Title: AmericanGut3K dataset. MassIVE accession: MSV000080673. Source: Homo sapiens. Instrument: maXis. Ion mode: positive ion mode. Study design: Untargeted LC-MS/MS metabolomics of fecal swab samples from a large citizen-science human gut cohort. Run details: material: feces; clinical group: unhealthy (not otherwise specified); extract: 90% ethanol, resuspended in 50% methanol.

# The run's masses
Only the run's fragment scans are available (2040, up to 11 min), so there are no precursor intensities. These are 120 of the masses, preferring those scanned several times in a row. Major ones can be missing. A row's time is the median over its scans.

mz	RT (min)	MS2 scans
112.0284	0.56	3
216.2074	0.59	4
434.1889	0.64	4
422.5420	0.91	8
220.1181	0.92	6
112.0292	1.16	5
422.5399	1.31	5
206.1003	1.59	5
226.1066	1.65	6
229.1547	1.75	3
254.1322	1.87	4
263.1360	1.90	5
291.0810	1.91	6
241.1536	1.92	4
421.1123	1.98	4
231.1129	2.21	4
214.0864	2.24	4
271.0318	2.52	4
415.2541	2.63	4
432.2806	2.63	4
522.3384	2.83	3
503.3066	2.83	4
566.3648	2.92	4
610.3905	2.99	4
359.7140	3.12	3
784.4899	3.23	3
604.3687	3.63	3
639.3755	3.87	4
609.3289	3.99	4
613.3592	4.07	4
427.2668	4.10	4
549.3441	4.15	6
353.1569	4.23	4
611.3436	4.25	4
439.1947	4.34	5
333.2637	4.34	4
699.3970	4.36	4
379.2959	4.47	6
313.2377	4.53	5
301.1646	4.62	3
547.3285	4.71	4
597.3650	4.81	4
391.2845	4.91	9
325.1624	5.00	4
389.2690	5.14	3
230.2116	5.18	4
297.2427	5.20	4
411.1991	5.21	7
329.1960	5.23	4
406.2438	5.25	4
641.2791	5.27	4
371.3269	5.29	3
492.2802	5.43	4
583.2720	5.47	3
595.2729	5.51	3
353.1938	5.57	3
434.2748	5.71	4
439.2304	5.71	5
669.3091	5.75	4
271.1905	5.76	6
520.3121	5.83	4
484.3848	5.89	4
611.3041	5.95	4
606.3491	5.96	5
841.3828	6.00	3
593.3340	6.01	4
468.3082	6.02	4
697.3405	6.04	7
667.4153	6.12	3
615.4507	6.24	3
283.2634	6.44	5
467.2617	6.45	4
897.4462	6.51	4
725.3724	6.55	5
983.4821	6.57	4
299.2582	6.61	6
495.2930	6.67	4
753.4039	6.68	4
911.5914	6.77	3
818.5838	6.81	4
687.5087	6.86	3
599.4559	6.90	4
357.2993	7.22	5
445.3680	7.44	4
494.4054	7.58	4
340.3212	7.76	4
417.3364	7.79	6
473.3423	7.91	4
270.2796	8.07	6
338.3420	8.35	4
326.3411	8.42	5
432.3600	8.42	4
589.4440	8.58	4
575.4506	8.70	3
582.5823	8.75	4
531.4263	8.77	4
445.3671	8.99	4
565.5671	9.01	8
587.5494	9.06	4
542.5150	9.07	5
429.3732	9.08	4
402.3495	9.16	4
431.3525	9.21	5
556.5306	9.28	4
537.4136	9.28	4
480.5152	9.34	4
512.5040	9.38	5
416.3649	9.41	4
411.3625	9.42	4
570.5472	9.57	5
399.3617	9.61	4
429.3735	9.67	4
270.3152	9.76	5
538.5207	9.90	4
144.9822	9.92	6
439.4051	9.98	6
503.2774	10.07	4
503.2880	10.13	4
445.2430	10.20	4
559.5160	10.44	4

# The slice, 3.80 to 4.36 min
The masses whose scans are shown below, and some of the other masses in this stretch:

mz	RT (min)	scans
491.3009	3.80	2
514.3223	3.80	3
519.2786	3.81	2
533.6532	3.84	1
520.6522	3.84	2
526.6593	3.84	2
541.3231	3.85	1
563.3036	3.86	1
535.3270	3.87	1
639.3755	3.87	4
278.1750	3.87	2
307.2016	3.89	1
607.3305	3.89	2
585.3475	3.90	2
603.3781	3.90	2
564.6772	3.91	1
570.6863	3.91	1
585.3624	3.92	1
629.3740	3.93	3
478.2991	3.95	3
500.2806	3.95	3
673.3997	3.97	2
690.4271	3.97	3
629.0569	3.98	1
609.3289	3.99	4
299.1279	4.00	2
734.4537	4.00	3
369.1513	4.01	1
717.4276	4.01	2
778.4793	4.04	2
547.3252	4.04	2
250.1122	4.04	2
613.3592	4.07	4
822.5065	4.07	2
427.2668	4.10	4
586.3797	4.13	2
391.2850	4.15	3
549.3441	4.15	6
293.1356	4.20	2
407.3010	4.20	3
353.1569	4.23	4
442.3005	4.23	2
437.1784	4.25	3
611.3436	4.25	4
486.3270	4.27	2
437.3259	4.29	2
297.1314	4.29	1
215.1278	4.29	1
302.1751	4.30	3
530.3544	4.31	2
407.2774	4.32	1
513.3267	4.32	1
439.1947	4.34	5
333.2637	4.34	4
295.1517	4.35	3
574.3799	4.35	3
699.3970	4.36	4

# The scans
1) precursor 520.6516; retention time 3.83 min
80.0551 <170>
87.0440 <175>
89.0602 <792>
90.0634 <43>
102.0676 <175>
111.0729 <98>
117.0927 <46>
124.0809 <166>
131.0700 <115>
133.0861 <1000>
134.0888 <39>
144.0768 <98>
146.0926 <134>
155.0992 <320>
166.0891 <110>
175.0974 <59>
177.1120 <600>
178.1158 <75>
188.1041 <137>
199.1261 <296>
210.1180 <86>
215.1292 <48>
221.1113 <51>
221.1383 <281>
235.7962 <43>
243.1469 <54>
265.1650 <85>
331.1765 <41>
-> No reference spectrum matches. No formula scored well. Small ions: 146.0926 C5H12N3O2+, 133.0861 C6H13O3+, 131.0700 C6H11O3+, 89.0602 C4H9O2+, 87.0440 C4H7O2+. Possible markers: 133.0861 (polyethylene glycol unit), 89.0602 (polyethylene glycol unit).

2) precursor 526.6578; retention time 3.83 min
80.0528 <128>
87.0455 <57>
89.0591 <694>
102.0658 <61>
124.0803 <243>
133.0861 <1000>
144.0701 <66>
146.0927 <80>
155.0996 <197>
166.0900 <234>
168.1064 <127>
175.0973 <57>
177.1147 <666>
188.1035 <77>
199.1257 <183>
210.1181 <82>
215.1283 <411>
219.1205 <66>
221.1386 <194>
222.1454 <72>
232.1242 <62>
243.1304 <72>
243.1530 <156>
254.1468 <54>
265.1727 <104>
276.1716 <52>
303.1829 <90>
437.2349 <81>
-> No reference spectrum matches. No formula scored well. Small ions: 146.0927 C5H12N3O2+, 133.0861 C6H13O3+, 102.0658 C3H8N3O+. Possible markers: 133.0861 (polyethylene glycol unit).

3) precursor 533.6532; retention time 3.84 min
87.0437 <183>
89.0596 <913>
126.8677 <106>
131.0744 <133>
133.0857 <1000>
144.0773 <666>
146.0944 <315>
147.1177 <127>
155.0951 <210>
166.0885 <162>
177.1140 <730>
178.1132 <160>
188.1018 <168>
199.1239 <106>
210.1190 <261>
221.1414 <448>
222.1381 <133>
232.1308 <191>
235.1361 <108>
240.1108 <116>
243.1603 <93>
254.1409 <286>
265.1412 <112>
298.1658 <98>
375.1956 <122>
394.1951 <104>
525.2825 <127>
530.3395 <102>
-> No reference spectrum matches. No formula scored well. Small ions: 144.0773 C5H10N3O2+, 133.0857 C6H13O3+, 89.0596 C4H9O2+, 87.0437 C4H7O2+. Possible markers: 133.0857 (polyethylene glycol unit), 89.0596 (polyethylene glycol unit).

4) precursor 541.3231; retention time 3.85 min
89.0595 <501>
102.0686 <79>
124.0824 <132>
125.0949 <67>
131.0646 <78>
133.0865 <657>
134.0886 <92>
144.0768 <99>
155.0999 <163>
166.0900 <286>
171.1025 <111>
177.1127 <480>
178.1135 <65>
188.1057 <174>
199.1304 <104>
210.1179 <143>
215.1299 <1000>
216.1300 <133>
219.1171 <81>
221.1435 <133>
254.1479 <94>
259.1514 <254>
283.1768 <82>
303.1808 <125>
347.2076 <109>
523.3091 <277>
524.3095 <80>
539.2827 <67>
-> Composition C25H49O12+; not identified further. This scan alone may not settle the call.

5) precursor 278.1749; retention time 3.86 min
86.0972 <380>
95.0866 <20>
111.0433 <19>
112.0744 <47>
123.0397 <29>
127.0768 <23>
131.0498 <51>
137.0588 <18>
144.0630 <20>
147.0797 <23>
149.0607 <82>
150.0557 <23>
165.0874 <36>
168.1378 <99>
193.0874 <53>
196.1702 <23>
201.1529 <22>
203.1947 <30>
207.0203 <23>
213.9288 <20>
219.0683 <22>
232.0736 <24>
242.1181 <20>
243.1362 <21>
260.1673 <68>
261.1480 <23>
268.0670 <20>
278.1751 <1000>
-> Likely formula C16H23NO3 ([M+H]+, ion C16H24NO3+).
Ranked candidates for C16H23NO3 [M+H]+:
  0.31 O=C(CCCCc1ccc(O)c(O)c1)N1CCCCC1
  0.69 something else

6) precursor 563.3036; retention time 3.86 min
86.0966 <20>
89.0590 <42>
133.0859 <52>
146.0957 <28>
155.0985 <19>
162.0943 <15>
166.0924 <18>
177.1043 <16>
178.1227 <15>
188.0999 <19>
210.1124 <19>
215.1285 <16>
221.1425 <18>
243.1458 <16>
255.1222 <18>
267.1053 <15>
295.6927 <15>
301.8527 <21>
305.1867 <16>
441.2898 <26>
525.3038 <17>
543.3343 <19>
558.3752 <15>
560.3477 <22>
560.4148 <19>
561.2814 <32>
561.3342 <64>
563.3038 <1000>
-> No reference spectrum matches. No formula scored well. Small ions: 133.0859 C6H13O3+, 86.0966 C5H12N+. Possible markers: 133.0859 (polyethylene glycol unit), 86.0966 (leucine or isoleucine immonium).

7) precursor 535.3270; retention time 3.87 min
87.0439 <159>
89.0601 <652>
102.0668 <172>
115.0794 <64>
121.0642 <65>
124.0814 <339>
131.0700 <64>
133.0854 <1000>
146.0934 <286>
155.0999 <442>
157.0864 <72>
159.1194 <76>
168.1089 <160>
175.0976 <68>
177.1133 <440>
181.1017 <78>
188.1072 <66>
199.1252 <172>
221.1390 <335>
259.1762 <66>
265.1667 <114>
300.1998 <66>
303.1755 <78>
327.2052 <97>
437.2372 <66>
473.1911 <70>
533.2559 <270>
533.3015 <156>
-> Tentative composition C30H47O8+. This scan alone may not settle the call.

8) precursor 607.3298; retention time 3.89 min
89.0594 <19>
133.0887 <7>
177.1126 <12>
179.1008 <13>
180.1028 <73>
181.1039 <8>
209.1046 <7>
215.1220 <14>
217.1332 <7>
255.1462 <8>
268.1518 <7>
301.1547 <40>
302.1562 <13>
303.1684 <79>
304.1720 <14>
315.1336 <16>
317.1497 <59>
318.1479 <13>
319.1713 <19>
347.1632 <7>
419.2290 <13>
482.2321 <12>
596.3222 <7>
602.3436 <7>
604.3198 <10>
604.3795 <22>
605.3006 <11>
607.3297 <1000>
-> Tentative composition C27H52NaO13+. This ion alone may not settle the call.

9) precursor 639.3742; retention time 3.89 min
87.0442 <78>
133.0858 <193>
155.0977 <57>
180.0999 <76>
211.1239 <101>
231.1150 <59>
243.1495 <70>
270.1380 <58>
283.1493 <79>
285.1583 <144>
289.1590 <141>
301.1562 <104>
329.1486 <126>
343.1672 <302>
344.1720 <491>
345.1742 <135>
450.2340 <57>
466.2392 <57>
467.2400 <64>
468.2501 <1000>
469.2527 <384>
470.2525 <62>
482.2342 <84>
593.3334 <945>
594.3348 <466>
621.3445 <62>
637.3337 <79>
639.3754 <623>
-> Likely formula C35H50N4O7 ([M+H]+, ion C35H51N4O7+).

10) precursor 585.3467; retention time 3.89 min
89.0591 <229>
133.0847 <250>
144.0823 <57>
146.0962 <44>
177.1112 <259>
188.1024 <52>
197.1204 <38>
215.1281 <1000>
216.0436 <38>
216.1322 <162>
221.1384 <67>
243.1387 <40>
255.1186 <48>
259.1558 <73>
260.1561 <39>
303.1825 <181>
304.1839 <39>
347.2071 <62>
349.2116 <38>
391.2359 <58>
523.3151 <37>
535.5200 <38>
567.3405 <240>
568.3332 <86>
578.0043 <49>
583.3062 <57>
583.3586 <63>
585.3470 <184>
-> Likely formula C27H52O13 ([M+H]+, ion C27H53O13+). This scan alone may not settle the call.
Ranked candidates for C27H52O13 [M+H]+:
  0.35 C#CCOCCOCCOCCOCCOCCOCCOCCOCCOCCOCCOCCOCCO
  0.65 something else

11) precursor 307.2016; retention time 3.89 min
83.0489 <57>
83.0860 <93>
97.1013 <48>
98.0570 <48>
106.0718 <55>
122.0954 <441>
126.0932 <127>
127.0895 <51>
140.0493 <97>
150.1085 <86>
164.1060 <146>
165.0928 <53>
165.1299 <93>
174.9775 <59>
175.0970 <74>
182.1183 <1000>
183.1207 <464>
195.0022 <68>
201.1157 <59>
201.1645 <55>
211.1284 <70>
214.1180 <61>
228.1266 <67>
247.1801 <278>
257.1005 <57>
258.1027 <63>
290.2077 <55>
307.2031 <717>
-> Tentative composition C17H27N2O3+.

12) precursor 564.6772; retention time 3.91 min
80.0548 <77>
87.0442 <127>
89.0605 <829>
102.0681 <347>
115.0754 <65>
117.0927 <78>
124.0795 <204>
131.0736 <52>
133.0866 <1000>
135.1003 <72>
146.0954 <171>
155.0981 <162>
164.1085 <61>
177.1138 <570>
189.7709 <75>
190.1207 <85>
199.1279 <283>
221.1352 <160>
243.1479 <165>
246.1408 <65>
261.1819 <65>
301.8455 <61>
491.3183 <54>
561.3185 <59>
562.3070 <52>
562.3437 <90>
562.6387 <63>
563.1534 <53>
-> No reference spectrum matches. No formula scored well. Small ions: 115.0754 C6H11O2+, 87.0442 C4H7O2+.

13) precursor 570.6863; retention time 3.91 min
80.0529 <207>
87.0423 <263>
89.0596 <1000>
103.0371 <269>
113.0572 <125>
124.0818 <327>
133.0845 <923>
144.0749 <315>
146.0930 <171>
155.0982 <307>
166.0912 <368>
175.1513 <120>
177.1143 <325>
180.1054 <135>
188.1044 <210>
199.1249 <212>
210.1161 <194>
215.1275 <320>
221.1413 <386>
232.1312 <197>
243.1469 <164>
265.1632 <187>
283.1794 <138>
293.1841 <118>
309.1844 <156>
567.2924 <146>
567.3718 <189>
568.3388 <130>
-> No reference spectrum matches. No formula scored well. Small ions: 146.0930 C5H12N3O2+, 89.0596 C4H9O2+. Possible markers: 89.0596 (polyethylene glycol unit).

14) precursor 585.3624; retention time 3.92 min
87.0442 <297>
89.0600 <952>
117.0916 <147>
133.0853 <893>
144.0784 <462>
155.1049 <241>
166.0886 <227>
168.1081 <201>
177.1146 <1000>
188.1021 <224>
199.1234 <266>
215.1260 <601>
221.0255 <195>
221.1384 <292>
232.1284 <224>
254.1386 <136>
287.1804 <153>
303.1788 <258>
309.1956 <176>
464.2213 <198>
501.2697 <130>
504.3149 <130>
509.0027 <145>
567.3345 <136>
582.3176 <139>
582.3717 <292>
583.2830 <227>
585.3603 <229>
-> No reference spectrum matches. No formula scored well. Small ions: 117.0916 C6H13O2+, 89.0600 C4H9O2+, 87.0442 C4H7O2+. Possible markers: 89.0600 (polyethylene glycol unit).

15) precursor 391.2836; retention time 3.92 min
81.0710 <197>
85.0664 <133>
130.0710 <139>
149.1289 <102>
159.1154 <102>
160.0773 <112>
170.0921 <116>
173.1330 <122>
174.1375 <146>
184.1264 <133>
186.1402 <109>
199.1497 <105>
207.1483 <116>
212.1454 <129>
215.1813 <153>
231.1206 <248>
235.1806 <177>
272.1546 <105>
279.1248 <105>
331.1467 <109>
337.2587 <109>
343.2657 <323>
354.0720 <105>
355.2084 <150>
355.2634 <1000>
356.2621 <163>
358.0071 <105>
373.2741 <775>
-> Tentative composition C24H39O4+.

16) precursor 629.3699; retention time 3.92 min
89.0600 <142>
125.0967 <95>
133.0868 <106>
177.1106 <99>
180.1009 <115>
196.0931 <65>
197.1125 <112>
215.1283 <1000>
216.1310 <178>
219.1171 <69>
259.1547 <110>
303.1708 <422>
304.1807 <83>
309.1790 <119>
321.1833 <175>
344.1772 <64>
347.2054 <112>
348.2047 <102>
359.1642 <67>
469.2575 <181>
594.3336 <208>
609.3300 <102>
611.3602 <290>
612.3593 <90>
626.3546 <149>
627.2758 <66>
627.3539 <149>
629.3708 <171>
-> Tentative composition C37H49N4O5+.
Ranked candidates for C37H48N4O5 [M+H]+:
  0.06 CCOC(=O)CCC1C(C)C2=CC3=C(C)C(CC)C(=Cc4[nH]c(c(CC)c4C)C=c4[nH]c5c(c4C)C(O)C(C(=O)OC)C=5C1N2)N3
  0.04 CCOC(=O)CCC1C2=C3c4[nH]c(c(C)c4C(O)C3C(=O)OC)C=c3[nH]c(c(C)c3CC)=CC3NC(=C(C)C3CC)C=C(N2)C1C
  0.04 CCOC(=O)CCC1C(C)C2=CC3=C(C)C(CC)C(C=c4[nH]c(c(CC)c4C)=Cc4[nH]c5c(c4C)C(O)C(C(=O)OC)=C5C1N2)N3
  0.86 something else

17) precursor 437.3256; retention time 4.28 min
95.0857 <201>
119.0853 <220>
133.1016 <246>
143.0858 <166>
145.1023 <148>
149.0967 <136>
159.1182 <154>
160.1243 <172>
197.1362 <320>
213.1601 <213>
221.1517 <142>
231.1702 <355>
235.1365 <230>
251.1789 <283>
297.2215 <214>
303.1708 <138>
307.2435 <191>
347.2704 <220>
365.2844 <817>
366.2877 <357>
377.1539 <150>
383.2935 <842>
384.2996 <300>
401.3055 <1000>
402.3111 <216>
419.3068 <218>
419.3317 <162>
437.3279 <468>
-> Tentative composition C26H45O5+.

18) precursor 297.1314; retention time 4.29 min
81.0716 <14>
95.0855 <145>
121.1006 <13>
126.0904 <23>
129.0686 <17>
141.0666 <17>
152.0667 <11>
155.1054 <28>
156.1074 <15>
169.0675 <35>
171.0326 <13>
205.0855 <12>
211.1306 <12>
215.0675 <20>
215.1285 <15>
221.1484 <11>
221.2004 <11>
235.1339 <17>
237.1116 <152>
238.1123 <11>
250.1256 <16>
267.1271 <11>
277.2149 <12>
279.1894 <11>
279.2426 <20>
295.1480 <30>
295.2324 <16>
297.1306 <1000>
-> Likely formula C13H22O6 ([M+Na]+, ion C13H22NaO6+). This scan alone may not settle the call.
Ranked candidates for C13H22O6 [M+Na]+:
  0.16 4,7-diacetyloxyheptyl acetate, CC(=O)OCCCC(CCCOC(C)=O)OC(C)=O
  0.04 (4-acetyloxy-3-hydroxy-6-propyloxan-2-yl)methyl acetate, CCCC1CC(OC(C)=O)C(O)C(COC(C)=O)O1
  0.80 something else

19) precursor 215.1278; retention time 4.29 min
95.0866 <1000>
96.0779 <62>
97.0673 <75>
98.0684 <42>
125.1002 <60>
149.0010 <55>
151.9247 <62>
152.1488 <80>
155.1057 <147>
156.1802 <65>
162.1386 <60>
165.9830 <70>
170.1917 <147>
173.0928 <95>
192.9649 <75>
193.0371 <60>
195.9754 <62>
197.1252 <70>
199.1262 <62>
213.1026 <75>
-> Composition C11H19O4+; not identified further. This scan alone may not settle the call.

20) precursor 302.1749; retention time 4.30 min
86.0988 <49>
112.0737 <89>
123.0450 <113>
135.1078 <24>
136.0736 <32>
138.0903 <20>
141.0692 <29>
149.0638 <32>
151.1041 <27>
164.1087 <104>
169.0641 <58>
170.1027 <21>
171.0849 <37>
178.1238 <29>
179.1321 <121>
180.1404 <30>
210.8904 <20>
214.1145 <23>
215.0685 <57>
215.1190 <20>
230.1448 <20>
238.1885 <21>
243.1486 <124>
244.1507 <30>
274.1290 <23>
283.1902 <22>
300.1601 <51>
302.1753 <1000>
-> Tentative composition C18H24NO3+. This scan alone may not settle the call.

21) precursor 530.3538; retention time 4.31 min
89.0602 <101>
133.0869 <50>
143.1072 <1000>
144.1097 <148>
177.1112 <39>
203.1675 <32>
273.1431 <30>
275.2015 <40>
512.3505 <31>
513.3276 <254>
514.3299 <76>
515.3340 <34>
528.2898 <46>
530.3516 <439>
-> Likely formula C24H48O11 ([M+NH4]+, ion C24H52NO11+). This scan alone may not settle the call.
Ranked candidates for C24H48O11 [M+NH4]+:
  0.39 CCCCCC(=O)OCCOCCOCCOCCOCCOCCOCCOCCOCCO
  0.06 CCC(C)CC(=O)OCCOCCOCCOCCOCCOCCOCCOCCOCCO (in silico)
  0.55 something else

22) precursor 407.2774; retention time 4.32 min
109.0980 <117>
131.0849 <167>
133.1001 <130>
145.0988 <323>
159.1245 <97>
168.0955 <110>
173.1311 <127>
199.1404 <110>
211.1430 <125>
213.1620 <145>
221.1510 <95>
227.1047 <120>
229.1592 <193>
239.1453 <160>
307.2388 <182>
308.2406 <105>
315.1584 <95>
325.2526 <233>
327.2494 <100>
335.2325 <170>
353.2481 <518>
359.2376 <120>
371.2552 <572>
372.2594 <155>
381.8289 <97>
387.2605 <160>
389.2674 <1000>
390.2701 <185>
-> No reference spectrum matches. No formula scored well. Losses from the precursor: H2O to 389.2674. Small ions: 159.1245 C6H15N4O+.

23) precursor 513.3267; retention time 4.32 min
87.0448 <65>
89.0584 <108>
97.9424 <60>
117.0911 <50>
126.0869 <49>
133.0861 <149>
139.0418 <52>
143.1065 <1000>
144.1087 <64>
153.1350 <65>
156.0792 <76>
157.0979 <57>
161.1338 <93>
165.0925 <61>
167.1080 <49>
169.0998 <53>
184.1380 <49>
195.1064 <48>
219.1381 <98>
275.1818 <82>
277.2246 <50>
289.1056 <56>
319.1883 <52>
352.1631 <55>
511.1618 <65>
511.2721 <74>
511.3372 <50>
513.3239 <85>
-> Comes out with scan 21, and the two masses fit one molecule, C24H48O11, as [M+NH4]+ there and [M+H]+ here. That would make the ion C24H49O11+.

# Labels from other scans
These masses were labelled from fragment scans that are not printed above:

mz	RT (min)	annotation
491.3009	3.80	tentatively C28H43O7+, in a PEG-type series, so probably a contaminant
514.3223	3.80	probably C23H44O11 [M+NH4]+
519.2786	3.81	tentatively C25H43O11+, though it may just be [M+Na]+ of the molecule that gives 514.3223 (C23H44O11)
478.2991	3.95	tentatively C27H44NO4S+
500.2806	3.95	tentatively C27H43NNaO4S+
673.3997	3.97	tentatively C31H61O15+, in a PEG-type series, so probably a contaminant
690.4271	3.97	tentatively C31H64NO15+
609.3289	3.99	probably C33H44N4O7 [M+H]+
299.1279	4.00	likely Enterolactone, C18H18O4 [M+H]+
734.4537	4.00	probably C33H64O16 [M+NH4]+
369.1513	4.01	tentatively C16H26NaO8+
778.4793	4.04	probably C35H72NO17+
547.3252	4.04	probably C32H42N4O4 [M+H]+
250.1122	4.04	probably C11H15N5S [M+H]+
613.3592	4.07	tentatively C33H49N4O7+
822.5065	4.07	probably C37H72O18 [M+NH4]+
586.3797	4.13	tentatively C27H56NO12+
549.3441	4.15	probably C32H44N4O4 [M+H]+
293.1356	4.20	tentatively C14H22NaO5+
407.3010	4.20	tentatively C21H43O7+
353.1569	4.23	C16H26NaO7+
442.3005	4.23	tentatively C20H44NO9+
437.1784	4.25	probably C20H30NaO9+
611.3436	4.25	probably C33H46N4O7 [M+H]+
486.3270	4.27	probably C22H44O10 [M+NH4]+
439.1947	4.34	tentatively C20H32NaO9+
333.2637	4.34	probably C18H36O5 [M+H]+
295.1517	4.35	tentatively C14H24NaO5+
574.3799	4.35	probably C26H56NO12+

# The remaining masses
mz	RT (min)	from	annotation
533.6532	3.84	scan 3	unlabelled
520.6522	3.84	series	probably an ethoxylated polymer, one of a series 44.026 Da apart in neutral mass
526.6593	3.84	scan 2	unlabelled
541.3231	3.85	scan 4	probably C25H49O12+, in a PEG-type series, so probably a contaminant
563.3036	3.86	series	probably an ethoxylated polymer, one of a series 44.026 Da apart in neutral mass
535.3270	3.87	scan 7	tentatively C30H47O8+, in a PEG-type series, so probably a contaminant
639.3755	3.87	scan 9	probably C35H50N4O7 [M+H]+
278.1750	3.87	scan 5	probably C16H23NO3 [M+H]+
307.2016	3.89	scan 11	tentatively C17H27N2O3+
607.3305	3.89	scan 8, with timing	probably [M+Na]+ of the molecule that gives 585.3475 (C27H52O13), in a PEG-type series, so probably a contaminant
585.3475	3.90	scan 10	probably C27H52O13 [M+H]+, in a PEG-type series, so probably a contaminant
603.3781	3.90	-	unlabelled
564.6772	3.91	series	probably an ethoxylated polymer, one of a series 44.026 Da apart in neutral mass
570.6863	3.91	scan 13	unlabelled
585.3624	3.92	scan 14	unlabelled
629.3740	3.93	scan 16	tentatively C37H49N4O5+
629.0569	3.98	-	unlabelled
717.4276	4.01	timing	probably [M+H]+ of the molecule that gives 734.4537 (C33H64O16)
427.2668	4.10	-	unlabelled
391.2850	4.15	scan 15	tentatively C24H39O4+
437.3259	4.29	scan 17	tentatively C26H45O5+
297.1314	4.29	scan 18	probably C13H22O6 [M+Na]+
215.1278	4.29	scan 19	probably C11H19O4+
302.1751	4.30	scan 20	tentatively C18H24NO3+
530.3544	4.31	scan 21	probably C24H48O11 [M+NH4]+
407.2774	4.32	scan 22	unlabelled
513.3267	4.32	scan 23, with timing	probably [M+H]+ of the molecule that gives 530.3544 (C24H48O11)
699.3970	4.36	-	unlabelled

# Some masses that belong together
- At 3.90 min, 2 masses probably come from one molecule, C27H52O13, in a PEG-type series, so probably a contaminant: 585.3475 [M+H]+ and 607.3305 [M+Na]+.
- At 4.00 min, 2 masses probably come from one molecule, C33H64O16: 734.4537 [M+NH4]+ and 717.4276 [M+H]+.
- At 4.31 min, 2 masses probably come from one molecule, C24H48O11: 530.3544 [M+NH4]+ and 513.3267 [M+H]+.